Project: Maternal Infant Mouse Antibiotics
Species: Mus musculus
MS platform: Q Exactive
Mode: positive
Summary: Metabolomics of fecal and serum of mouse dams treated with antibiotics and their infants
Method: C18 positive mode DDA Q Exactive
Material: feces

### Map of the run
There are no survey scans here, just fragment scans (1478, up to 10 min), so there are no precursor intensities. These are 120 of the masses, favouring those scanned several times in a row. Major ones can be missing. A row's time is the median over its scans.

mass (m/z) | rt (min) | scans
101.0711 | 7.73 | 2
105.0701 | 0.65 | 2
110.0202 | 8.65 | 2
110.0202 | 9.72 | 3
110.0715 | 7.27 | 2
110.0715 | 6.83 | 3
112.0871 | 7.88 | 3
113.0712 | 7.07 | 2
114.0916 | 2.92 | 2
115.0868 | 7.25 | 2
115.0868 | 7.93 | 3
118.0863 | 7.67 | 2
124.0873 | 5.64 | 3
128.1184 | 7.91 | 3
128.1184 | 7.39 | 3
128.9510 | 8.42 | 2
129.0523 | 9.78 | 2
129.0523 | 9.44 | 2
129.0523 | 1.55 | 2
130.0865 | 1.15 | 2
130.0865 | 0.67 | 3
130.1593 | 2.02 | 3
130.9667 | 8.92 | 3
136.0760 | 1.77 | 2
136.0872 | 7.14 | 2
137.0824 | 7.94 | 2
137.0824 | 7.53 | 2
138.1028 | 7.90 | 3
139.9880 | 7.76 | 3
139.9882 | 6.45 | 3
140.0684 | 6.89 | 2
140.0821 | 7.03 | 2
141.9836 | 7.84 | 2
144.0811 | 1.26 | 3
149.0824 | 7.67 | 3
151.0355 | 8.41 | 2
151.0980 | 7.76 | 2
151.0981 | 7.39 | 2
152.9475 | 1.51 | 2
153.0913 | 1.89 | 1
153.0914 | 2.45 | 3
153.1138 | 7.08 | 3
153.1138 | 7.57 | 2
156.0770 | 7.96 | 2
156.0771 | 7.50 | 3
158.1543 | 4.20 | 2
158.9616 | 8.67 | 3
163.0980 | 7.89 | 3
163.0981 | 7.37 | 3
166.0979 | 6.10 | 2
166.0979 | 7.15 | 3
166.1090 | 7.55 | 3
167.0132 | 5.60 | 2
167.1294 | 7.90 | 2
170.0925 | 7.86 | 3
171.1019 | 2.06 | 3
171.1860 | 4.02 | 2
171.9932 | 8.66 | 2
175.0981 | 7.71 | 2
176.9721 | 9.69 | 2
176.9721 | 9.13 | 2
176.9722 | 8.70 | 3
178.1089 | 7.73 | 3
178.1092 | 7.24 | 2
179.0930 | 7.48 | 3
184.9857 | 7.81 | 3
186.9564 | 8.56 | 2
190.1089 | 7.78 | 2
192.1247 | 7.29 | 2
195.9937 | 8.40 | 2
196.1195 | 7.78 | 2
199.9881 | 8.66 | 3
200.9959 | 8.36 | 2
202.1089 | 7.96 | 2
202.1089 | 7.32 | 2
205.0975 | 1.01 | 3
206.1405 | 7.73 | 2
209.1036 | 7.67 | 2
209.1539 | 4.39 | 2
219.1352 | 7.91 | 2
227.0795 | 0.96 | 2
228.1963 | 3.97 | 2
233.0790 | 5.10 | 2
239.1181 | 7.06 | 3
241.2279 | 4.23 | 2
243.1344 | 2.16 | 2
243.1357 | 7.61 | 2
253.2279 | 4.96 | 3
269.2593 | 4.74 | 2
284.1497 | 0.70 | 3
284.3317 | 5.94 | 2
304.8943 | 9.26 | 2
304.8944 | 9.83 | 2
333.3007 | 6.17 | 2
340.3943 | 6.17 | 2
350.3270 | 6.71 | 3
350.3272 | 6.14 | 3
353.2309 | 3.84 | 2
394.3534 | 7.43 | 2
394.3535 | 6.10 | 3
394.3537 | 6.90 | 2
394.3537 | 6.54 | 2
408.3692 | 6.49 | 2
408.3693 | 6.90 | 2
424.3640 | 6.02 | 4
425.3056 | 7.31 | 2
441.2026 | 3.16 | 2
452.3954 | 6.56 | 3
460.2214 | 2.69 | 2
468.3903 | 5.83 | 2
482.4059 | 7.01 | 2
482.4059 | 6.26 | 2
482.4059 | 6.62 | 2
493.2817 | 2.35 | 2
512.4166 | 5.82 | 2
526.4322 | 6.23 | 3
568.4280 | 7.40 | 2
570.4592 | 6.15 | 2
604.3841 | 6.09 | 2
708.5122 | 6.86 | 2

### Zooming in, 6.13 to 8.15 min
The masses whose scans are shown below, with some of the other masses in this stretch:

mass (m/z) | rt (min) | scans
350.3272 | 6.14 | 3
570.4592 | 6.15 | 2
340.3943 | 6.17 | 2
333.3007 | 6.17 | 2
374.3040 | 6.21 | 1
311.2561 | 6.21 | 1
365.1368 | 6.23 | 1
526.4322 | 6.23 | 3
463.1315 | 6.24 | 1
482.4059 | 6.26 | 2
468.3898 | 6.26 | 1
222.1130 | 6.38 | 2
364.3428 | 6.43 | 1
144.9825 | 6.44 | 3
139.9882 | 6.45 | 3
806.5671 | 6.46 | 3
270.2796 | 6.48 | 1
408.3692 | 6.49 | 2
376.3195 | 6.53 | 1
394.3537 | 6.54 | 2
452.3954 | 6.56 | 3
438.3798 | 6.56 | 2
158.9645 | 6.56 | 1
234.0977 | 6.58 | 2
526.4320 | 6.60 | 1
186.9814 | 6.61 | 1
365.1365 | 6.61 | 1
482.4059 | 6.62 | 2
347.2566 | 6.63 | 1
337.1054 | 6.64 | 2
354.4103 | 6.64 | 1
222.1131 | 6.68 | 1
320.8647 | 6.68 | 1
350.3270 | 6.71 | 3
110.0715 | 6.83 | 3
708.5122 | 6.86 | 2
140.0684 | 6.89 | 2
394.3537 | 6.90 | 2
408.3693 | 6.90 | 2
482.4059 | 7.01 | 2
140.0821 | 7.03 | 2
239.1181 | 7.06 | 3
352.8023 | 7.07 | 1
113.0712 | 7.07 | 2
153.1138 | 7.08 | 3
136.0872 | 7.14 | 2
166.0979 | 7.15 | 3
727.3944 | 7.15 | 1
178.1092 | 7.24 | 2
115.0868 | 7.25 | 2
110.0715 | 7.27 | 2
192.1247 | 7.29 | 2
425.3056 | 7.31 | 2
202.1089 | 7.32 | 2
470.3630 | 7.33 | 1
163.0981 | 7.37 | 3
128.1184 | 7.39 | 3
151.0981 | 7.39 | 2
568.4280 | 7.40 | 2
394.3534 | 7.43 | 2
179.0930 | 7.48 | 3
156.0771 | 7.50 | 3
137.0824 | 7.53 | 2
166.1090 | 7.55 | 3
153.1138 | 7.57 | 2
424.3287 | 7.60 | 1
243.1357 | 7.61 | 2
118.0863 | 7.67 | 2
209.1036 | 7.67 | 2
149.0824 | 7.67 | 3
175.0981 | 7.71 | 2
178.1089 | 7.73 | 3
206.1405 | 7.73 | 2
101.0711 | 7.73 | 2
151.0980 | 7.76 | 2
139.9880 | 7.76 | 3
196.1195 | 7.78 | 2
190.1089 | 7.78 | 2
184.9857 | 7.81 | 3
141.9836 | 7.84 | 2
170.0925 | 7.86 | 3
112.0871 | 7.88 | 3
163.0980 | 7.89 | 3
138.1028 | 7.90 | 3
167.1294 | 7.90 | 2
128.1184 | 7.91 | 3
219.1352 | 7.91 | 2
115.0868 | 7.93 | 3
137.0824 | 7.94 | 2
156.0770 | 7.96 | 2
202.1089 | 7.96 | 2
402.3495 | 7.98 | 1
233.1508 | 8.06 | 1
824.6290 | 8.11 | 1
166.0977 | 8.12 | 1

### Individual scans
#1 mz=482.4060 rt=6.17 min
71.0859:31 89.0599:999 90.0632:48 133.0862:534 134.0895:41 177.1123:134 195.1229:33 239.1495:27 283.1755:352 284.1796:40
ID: C25H56NO7+; most likely C25H52O7 as [M+NH4]+. No structure assigned. Confidence 0.88.
Chance of each structure for C25H52O7 [M+NH4]+: CCCCCCCCCCCCCOCCOCCOCCOCCOCCOCCO 0.27; CCCCCCCCCCCC(C)OCCOCCOCCOCCOCCOCCO (in silico) 0.08; other 0.65
Peak formulas, by exact mass: 283.1755 C12H27O7+

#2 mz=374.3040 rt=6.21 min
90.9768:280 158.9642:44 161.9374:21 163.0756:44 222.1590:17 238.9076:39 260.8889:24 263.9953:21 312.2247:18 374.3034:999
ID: Tentative composition C22H41NNaO2+. Another ion of the same compound would help confirm this.

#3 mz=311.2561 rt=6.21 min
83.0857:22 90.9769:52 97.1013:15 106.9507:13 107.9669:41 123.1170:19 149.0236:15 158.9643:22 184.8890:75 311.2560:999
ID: Ion formula C17H36NaO3+; adduct and structure open. Another ion of the same compound would help confirm this.

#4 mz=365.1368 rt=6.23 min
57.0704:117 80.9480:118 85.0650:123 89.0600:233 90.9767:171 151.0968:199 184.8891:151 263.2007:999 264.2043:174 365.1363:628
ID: Tentative composition C20H22NaO5+. Another ion of the same compound would help confirm this. Some main peaks are unassigned, so the spectrum may be mixed.

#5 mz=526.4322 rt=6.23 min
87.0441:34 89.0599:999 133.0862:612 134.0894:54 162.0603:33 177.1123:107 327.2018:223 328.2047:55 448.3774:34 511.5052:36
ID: C27H60NO8+; most likely C27H56O8 as [M+NH4]+. No structure assigned. Confidence 0.96.
Chance of each structure for C27H56O8 [M+NH4]+: CCCCCCCCCCCCCOCCOCCOCCOCCOCCOCCOCCO 0.19; CCCCCCCCCCCC(C)OCCOCCOCCOCCOCCOCCOCCO (in silico) 0.10; other 0.71
Peak formulas, by exact mass: 327.2018 C14H31O8+

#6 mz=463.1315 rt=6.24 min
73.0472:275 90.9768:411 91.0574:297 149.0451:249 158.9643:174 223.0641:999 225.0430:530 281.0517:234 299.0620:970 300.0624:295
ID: By mass alone: 149.0451 C5H9O5+. Formula: undetermined. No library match.

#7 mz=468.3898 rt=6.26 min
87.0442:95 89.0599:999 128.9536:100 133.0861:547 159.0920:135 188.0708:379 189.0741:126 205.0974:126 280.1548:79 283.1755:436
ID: C24H54NO7+; most likely C24H50O7 as [M+NH4]+. No structure assigned. Confidence 0.71.
Chance of each structure for C24H50O7 [M+NH4]+: Hexaethylene glycol monododecyl ether, CCCCCCCCCCCCOCCOCCOCCOCCOCCOCCO 0.14; CCCCCCCCCCC(C)OCCOCCOCCOCCOCCOCCO (in silico) 0.10; CC(C)CC(C)CC(CC(C)C)OCCOCCOCCOCCOCCOCCO 0.05; other 0.71
Peak formulas, by exact mass: 87.0442 C4H7O2+; 283.1755 C12H27O7+

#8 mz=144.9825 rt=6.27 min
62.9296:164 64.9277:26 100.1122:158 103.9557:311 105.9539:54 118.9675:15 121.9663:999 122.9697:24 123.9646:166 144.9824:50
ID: Likely inorganic or metal-containing ion. Confidence 0.80.

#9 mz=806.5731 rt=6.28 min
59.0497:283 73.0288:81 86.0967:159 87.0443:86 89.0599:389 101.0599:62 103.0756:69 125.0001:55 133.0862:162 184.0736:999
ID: Fragments are those of a phosphatidylcholine. Mass fits PC 38:6, C46H80NO8P, as [M+H]+.
Peak formulas, by exact mass: 59.0497 C3H7O+; 73.0288 C3H5O2+; 86.0967 C5H12N+; 87.0443 C4H7O2+; 101.0599 C5H9O2+; 103.0756 C5H11O2+; 125.0001 C2H6O4P+; 184.0736 C5H15NO4P+

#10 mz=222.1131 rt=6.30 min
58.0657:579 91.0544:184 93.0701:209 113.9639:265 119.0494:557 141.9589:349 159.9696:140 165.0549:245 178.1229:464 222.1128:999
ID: Ion formula C12H16NO3+; adduct and structure open. Confidence 1.00.
Peak formulas, by exact mass: 58.0657 C3H8N+; 91.0544 C7H7+; 93.0701 C7H9+; 119.0494 C8H7O+; 165.0549 C9H9O3+ (loss of C3H7N); 178.1229 C11H16NO+ (loss of CO2); 222.1128 C12H16NO3+ precursor

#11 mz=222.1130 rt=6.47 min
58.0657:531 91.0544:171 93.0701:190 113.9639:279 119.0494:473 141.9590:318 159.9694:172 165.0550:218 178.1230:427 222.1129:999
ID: Ion formula C12H16NO3+; adduct and structure open. Confidence 1.00.
Peak formulas, by exact mass: 58.0657 C3H8N+; 91.0544 C7H7+; 93.0701 C7H9+; 119.0494 C8H7O+; 165.0550 C9H9O3+ (loss of C3H7N); 178.1230 C11H16NO+ (loss of CO2); 222.1129 C12H16NO3+ precursor

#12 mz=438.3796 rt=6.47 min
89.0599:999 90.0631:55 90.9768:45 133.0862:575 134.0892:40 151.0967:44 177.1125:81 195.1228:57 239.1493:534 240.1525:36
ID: C23H52NO6+; most likely C23H48O6 as [M+NH4]+. No structure assigned. Confidence 0.90.
Chance of each structure for C23H48O6 [M+NH4]+: 2-[2-[2-[2-(2-tridecoxyethoxy)ethoxy]ethoxy]ethoxy]ethanol, CCCCCCCCCCCCCOCCOCCOCCOCCOCCO 0.13; CCCCCCCCCCCC(C)OCCOCCOCCOCCOCCO (in silico) 0.08; CCCCCCCC(CCCCC)OCCOCCOCCOCCOCCO 0.03; other 0.76
Peak formulas, by exact mass: 151.0967 C6H15O4+; 195.1228 C8H19O5+; 239.1493 C10H23O6+

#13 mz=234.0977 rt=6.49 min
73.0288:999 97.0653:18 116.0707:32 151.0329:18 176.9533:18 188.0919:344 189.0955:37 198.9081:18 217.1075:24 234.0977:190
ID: Ion formula C9H16NO6+; adduct and structure open. Confidence 0.99. Class: Carboxylic acids and derivatives.
Chance of each structure for C9H15NO6 [M+H]+: 2-[bis(2-formyloxyethyl)amino]ethyl formate, O=COCCN(CCOC=O)CCOC=O 0.42; 3-[bis(2-formyloxyethyl)amino]propanoic acid, O=COCCN(CCOC=O)CCC(=O)O 0.05; 3-[bis(2-carboxyethyl)amino]propanoic acid, O=C(O)CCN(CCC(=O)O)CCC(=O)O 0.04; other 0.49
Peak formulas, by exact mass: 73.0288 C3H5O2+; 188.0919 C8H14NO4+ (loss of CH2O2); 234.0977 C9H16NO6+ precursor

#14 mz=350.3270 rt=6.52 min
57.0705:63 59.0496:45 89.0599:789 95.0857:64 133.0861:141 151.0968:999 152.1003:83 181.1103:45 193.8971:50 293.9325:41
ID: C19H44NO4+; most likely C19H40O4 as [M+NH4]+. No structure assigned. Confidence 0.93. Class: Organooxygen compounds.
Chance of each structure for C19H40O4 [M+NH4]+: 2-[2-(2-tridecoxyethoxy)ethoxy]ethanol, CCCCCCCCCCCCCOCCOCCOCCO 0.50; 2-[2-(2-tridecan-2-yloxyethoxy)ethoxy]ethanol, CCCCCCCCCCCC(C)OCCOCCOCCO 0.09; other 0.41
Peak formulas, by exact mass: 57.0705 C4H9+; 59.0496 C3H7O+; 95.0857 C7H11+; 151.0968 C6H15O4+

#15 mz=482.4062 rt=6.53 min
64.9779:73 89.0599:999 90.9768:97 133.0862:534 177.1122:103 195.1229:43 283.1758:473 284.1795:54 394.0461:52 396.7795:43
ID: C25H56NO7+; most likely C25H52O7 as [M+NH4]+. No structure assigned. Confidence 0.90.
Chance of each structure for C25H52O7 [M+NH4]+: CCCCCCCCCCCCCOCCOCCOCCOCCOCCOCCO 0.28; CCCCCCCCCCCC(C)OCCOCCOCCOCCOCCOCCO (in silico) 0.06; other 0.66
Peak formulas, by exact mass: 195.1229 C8H19O5+; 283.1758 C12H27O7+

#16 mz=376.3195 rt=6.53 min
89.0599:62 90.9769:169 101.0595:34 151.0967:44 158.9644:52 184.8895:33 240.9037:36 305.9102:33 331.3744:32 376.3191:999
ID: Ion formula C22H43NNaO2+; adduct and structure open. Another ion of the same compound would help confirm this.

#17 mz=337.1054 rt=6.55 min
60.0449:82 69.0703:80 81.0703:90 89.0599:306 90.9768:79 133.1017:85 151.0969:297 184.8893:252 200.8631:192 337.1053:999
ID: Tentative composition C18H18NaO5+. This scan alone may not settle the call.

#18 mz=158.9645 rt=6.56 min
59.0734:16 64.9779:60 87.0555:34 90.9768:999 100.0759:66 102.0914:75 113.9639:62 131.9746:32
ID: Likely salt cluster ion. Confidence 0.80.

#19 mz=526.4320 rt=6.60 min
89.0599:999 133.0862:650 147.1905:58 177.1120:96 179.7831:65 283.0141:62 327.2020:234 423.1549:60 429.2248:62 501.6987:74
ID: C27H60NO8+; most likely C27H56O8 as [M+NH4]+. No structure assigned. Confidence 0.96.
Chance of each structure for C27H56O8 [M+NH4]+: CCCCCCCCCCCCCOCCOCCOCCOCCOCCOCCOCCO 0.19; CCCCCCCCCCCC(C)OCCOCCOCCOCCOCCOCCOCCO (in silico) 0.10; other 0.71
Peak formulas, by exact mass: 327.2020 C14H31O8+

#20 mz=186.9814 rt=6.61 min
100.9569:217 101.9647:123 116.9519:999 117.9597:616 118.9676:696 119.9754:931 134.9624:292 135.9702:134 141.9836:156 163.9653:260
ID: Likely inorganic or metal-containing ion. Confidence 0.80.

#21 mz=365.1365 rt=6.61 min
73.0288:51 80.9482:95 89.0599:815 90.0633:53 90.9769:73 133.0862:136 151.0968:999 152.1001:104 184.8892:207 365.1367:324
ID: Tentatively Di(propylene glycol) dibenzoate, CC(COCC(C)OC(=O)c1ccccc1)OC(=O)c1ccccc1 (C20H22O5, [M+Na]+). Confidence 0.57. Class: Benzene and substituted derivatives. Another ion of the same compound would help confirm this.
Peak formulas, by exact mass: 73.0288 C3H5O2+; 151.0968 C6H15O4+; 365.1367 C20H22NaO5+ precursor

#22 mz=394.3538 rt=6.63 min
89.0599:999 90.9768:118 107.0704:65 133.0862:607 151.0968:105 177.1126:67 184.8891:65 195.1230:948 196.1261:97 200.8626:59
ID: C21H48NO5+; most likely C21H44O5 as [M+NH4]+. No structure assigned. Confidence 0.96. Class: Organooxygen compounds.
Chance of each structure for C21H44O5 [M+NH4]+: 2-[2-[2-(2-tridecoxyethoxy)ethoxy]ethoxy]ethanol, CCCCCCCCCCCCCOCCOCCOCCOCCO 0.13; 2-[2-[2-(2-tridecan-7-yloxyethoxy)ethoxy]ethoxy]ethanol, CCCCCCC(CCCCCC)OCCOCCOCCOCCO 0.06; CCCCCCCCCCCC(C)OCCOCCOCCOCCO (in silico) 0.04; other 0.77
Peak formulas, by exact mass: 107.0704 C4H11O3+; 151.0968 C6H15O4+; 195.1230 C8H19O5+

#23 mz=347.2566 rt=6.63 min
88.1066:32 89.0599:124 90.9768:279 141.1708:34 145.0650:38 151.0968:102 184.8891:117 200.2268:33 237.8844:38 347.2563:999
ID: Ion formula C20H36NaO3+; adduct and structure open. Another ion of the same compound would help confirm this.

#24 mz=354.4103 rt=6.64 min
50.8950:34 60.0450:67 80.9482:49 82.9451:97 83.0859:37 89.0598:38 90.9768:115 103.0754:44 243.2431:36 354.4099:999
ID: By mass alone: 103.0754 C5H11O2+, 89.0598 C4H9O2+, 83.0859 C6H11+, 60.0450 C2H6NO+. Formula: undetermined. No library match.

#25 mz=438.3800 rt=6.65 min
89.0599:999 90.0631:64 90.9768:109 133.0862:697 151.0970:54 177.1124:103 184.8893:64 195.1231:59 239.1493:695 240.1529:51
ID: C23H52NO6+; most likely C23H48O6 as [M+NH4]+. No structure assigned. Confidence 0.90.
Chance of each structure for C23H48O6 [M+NH4]+: 2-[2-[2-[2-(2-tridecoxyethoxy)ethoxy]ethoxy]ethoxy]ethanol, CCCCCCCCCCCCCOCCOCCOCCOCCOCCO 0.13; CCCCCCCCCCCC(C)OCCOCCOCCOCCOCCO (in silico) 0.08; CCCCCCCC(CCCCC)OCCOCCOCCOCCOCCO 0.03; other 0.76
Peak formulas, by exact mass: 151.0970 C6H15O4+; 195.1231 C8H19O5+; 239.1493 C10H23O6+

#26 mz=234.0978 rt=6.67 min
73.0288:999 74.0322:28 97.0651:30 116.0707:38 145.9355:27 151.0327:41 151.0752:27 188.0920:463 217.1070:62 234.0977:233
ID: Ion formula C9H16NO6+; adduct and structure open. Confidence 0.99.
Chance of each structure for C9H15NO6 [M+H]+: 2-[bis(2-formyloxyethyl)amino]ethyl formate, O=COCCN(CCOC=O)CCOC=O 0.42; 3-[bis(2-formyloxyethyl)amino]propanoic acid, O=COCCN(CCOC=O)CCC(=O)O 0.05; 3-[bis(2-carboxyethyl)amino]propanoic acid, O=C(O)CCN(CCC(=O)O)CCC(=O)O 0.04; other 0.49
Peak formulas, by exact mass: 73.0288 C3H5O2+; 188.0920 C8H14NO4+ (loss of CH2O2); 234.0977 C9H16NO6+ precursor

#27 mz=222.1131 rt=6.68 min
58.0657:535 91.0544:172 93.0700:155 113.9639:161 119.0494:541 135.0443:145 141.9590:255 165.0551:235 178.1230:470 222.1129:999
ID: Ion formula C12H16NO3+; adduct and structure open. Confidence 1.00.
Peak formulas, by exact mass: 58.0657 C3H8N+; 91.0544 C7H7+; 93.0700 C7H9+; 119.0494 C8H7O+; 135.0443 C8H7O2+ (loss of C4H9NO); 165.0551 C9H9O3+ (loss of C3H7N); 178.1230 C11H16NO+ (loss of CO2); 222.1129 C12H16NO3+ precursor

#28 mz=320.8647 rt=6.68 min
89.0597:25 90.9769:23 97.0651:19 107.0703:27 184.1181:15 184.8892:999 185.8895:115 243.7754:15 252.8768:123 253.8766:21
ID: Likely inorganic or metal-containing ion. Confidence 0.80.

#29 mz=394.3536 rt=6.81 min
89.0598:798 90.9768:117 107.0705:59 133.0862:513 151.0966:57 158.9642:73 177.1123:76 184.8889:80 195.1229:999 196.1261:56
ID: C21H48NO5+; most likely C21H44O5 as [M+NH4]+. No structure assigned. Confidence 0.96.
Chance of each structure for C21H44O5 [M+NH4]+: 2-[2-[2-(2-tridecoxyethoxy)ethoxy]ethoxy]ethanol, CCCCCCCCCCCCCOCCOCCOCCOCCO 0.13; 2-[2-[2-(2-tridecan-7-yloxyethoxy)ethoxy]ethoxy]ethanol, CCCCCCC(CCCCCC)OCCOCCOCCOCCO 0.06; CCCCCCCCCCCC(C)OCCOCCOCCOCCO (in silico) 0.04; other 0.77
Peak formulas, by exact mass: 107.0705 C4H11O3+; 151.0966 C6H15O4+; 195.1229 C8H19O5+

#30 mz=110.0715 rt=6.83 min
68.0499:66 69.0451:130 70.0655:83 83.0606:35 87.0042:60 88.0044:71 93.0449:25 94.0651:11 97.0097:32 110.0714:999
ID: Ion formula C5H8N3+; adduct and structure open. Confidence 1.00.
Peak formulas, by exact mass: 68.0499 C4H6N+ (loss of CH2N2); 69.0451 C3H5N2+ (loss of C2H3N); 70.0655 C4H8N+ (loss of CN2); 83.0606 C4H7N2+ (loss of HCN); 93.0449 C5H5N2+ (loss of NH3); 110.0714 C5H8N3+ precursor

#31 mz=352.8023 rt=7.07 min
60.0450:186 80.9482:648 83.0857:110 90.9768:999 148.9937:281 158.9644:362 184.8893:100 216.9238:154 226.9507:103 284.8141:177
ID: Likely inorganic or metal-containing ion. Confidence 0.80.

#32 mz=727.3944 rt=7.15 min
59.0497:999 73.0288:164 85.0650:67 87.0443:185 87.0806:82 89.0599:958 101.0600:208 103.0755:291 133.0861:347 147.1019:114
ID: By mass alone: 147.1019 C7H15O3+, 133.0861 C6H13O3+, 103.0755 C5H11O2+, 101.0600 C5H9O2+, 89.0599 C4H9O2+, 87.0806 C5H11O+, 87.0443 C4H7O2+, 85.0650 C5H9O+, 73.0288 C3H5O2+, 59.0497 C3H7O+. Formula: undetermined. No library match.

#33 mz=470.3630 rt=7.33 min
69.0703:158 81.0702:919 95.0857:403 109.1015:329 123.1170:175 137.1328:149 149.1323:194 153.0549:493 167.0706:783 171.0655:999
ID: Ion formula C30H48NO3+; adduct and structure open. Confidence 1.00.
Peak formulas, by exact mass: 69.0703 C5H9+; 81.0702 C6H9+; 95.0857 C7H11+; 109.1015 C8H13+; 123.1170 C9H15+; 137.1328 C10H17+; 149.1323 C11H17+; 153.0549 C8H9O3+; 167.0706 C9H11O3+

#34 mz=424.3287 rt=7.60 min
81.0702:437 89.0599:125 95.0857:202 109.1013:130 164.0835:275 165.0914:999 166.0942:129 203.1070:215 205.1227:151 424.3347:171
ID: By mass alone: 165.0914 C10H13O2+, 109.1013 C8H13+, 95.0857 C7H11+, 89.0599 C4H9O2+, 81.0702 C6H9+. Formula: undetermined. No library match.

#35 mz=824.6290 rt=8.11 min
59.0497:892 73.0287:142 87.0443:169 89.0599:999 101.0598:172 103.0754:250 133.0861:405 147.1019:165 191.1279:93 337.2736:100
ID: By mass alone: 147.1019 C7H15O3+, 133.0861 C6H13O3+, 103.0754 C5H11O2+, 101.0598 C5H9O2+, 89.0599 C4H9O2+, 87.0443 C4H7O2+, 73.0287 C3H5O2+, 59.0497 C3H7O+. Formula: undetermined. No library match.

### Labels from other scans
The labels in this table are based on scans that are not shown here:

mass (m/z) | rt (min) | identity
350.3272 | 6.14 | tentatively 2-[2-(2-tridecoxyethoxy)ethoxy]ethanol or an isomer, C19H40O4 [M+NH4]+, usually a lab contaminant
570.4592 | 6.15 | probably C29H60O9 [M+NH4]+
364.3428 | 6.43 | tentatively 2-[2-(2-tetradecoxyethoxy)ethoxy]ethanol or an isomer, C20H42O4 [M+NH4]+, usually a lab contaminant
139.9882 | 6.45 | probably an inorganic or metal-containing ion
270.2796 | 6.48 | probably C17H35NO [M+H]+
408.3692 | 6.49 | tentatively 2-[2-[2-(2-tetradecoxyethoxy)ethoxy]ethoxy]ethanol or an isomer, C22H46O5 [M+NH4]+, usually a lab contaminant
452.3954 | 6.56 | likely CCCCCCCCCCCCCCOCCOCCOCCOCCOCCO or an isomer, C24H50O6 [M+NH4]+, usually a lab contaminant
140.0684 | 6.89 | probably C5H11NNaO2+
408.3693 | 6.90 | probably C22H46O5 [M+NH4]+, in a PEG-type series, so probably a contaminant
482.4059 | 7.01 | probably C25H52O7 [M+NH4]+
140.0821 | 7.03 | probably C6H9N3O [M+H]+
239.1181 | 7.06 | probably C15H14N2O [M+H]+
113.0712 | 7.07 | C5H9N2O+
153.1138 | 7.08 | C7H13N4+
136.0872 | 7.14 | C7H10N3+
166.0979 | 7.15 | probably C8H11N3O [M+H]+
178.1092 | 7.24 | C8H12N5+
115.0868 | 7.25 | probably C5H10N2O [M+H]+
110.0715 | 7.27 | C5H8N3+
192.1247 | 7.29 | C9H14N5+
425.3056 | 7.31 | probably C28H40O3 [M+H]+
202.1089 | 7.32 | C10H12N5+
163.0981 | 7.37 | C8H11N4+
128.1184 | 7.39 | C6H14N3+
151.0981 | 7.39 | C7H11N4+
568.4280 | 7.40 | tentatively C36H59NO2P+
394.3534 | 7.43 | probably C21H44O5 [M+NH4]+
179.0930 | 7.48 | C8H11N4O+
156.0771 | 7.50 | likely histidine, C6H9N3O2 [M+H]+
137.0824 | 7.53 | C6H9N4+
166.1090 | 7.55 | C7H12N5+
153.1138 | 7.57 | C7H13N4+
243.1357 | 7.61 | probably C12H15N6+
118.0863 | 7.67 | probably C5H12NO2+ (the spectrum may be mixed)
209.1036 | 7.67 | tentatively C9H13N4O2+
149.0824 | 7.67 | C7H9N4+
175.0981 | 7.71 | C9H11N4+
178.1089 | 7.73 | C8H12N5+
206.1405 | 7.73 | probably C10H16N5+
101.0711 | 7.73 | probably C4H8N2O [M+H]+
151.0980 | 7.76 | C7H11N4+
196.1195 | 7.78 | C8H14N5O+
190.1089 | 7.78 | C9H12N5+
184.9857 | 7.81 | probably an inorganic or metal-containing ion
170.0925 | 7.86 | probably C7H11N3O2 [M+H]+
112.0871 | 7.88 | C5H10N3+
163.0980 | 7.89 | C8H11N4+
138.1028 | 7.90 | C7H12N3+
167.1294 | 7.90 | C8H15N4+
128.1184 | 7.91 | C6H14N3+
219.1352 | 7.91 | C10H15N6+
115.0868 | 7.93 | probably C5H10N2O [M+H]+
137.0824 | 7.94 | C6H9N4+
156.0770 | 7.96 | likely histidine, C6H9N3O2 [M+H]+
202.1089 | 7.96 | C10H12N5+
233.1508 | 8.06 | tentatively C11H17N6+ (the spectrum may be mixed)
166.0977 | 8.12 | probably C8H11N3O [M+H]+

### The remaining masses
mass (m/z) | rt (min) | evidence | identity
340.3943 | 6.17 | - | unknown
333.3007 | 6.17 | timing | probably [M+H]+ of the molecule that gives 350.3272 (tentatively 2-[2-(2-tridecoxyethoxy)ethoxy]ethanol or an isomer), usually a lab contaminant
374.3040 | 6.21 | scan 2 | tentatively C22H41NNaO2+
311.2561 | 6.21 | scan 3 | probably C17H36NaO3+
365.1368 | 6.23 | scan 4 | tentatively C20H22NaO5+ (the spectrum may be mixed)
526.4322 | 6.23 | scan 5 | probably C27H56O8 [M+NH4]+
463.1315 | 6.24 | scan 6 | unknown
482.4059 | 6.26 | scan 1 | probably C25H52O7 [M+NH4]+
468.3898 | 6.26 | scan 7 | probably C24H50O7 [M+NH4]+, in a PEG-type series, so probably a contaminant
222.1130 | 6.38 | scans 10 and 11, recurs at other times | C12H16NO3+ (perhaps background, or a peak's tail)
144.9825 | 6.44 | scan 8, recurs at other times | probably an inorganic or metal-containing ion (perhaps background, or a peak's tail)
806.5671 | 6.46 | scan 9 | PC 38:6, C46H80NO8P [M+H]+
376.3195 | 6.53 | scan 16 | probably C22H43NNaO2+
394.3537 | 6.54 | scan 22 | probably C21H44O5 [M+NH4]+
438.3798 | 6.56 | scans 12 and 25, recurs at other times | probably C23H48O6 [M+NH4]+ (perhaps background, or a peak's tail)
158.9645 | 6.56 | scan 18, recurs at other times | probably a salt cluster ion (perhaps background, or a peak's tail)
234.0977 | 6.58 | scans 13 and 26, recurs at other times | C9H16NO6+ (perhaps background, or a peak's tail)
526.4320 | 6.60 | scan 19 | probably C27H56O8 [M+NH4]+
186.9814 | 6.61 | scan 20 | probably an inorganic or metal-containing ion
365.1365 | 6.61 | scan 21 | tentatively Di(propylene glycol) dibenzoate, C20H22O5 [M+Na]+, usually a lab contaminant
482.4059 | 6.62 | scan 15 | probably C25H52O7 [M+NH4]+
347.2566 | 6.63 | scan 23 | probably C20H36NaO3+
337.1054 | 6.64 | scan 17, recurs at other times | tentatively C18H18NaO5+ (perhaps background, or a peak's tail)
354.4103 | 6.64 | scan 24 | unknown
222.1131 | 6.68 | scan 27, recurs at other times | C12H16NO3+ (perhaps background, or a peak's tail)
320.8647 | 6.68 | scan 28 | probably an inorganic or metal-containing ion
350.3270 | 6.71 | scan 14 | probably C19H40O4 [M+NH4]+
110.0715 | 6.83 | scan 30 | C5H8N3+
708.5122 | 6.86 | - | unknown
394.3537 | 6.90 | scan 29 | probably C21H44O5 [M+NH4]+
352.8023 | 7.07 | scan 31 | probably an inorganic or metal-containing ion
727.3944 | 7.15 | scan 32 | unknown
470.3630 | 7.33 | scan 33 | C30H48NO3+
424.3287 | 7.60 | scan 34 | unknown
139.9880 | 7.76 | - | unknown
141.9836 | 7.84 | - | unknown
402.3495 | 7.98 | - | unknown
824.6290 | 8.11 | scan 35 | unknown

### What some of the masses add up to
- At 6.14 min, 2 masses probably come from one molecule, tentatively 2-[2-(2-tridecoxyethoxy)ethoxy]ethanol or an isomer (C19H40O4), usually a lab contaminant: 350.3272 [M+NH4]+ and 333.3007 [M+H]+.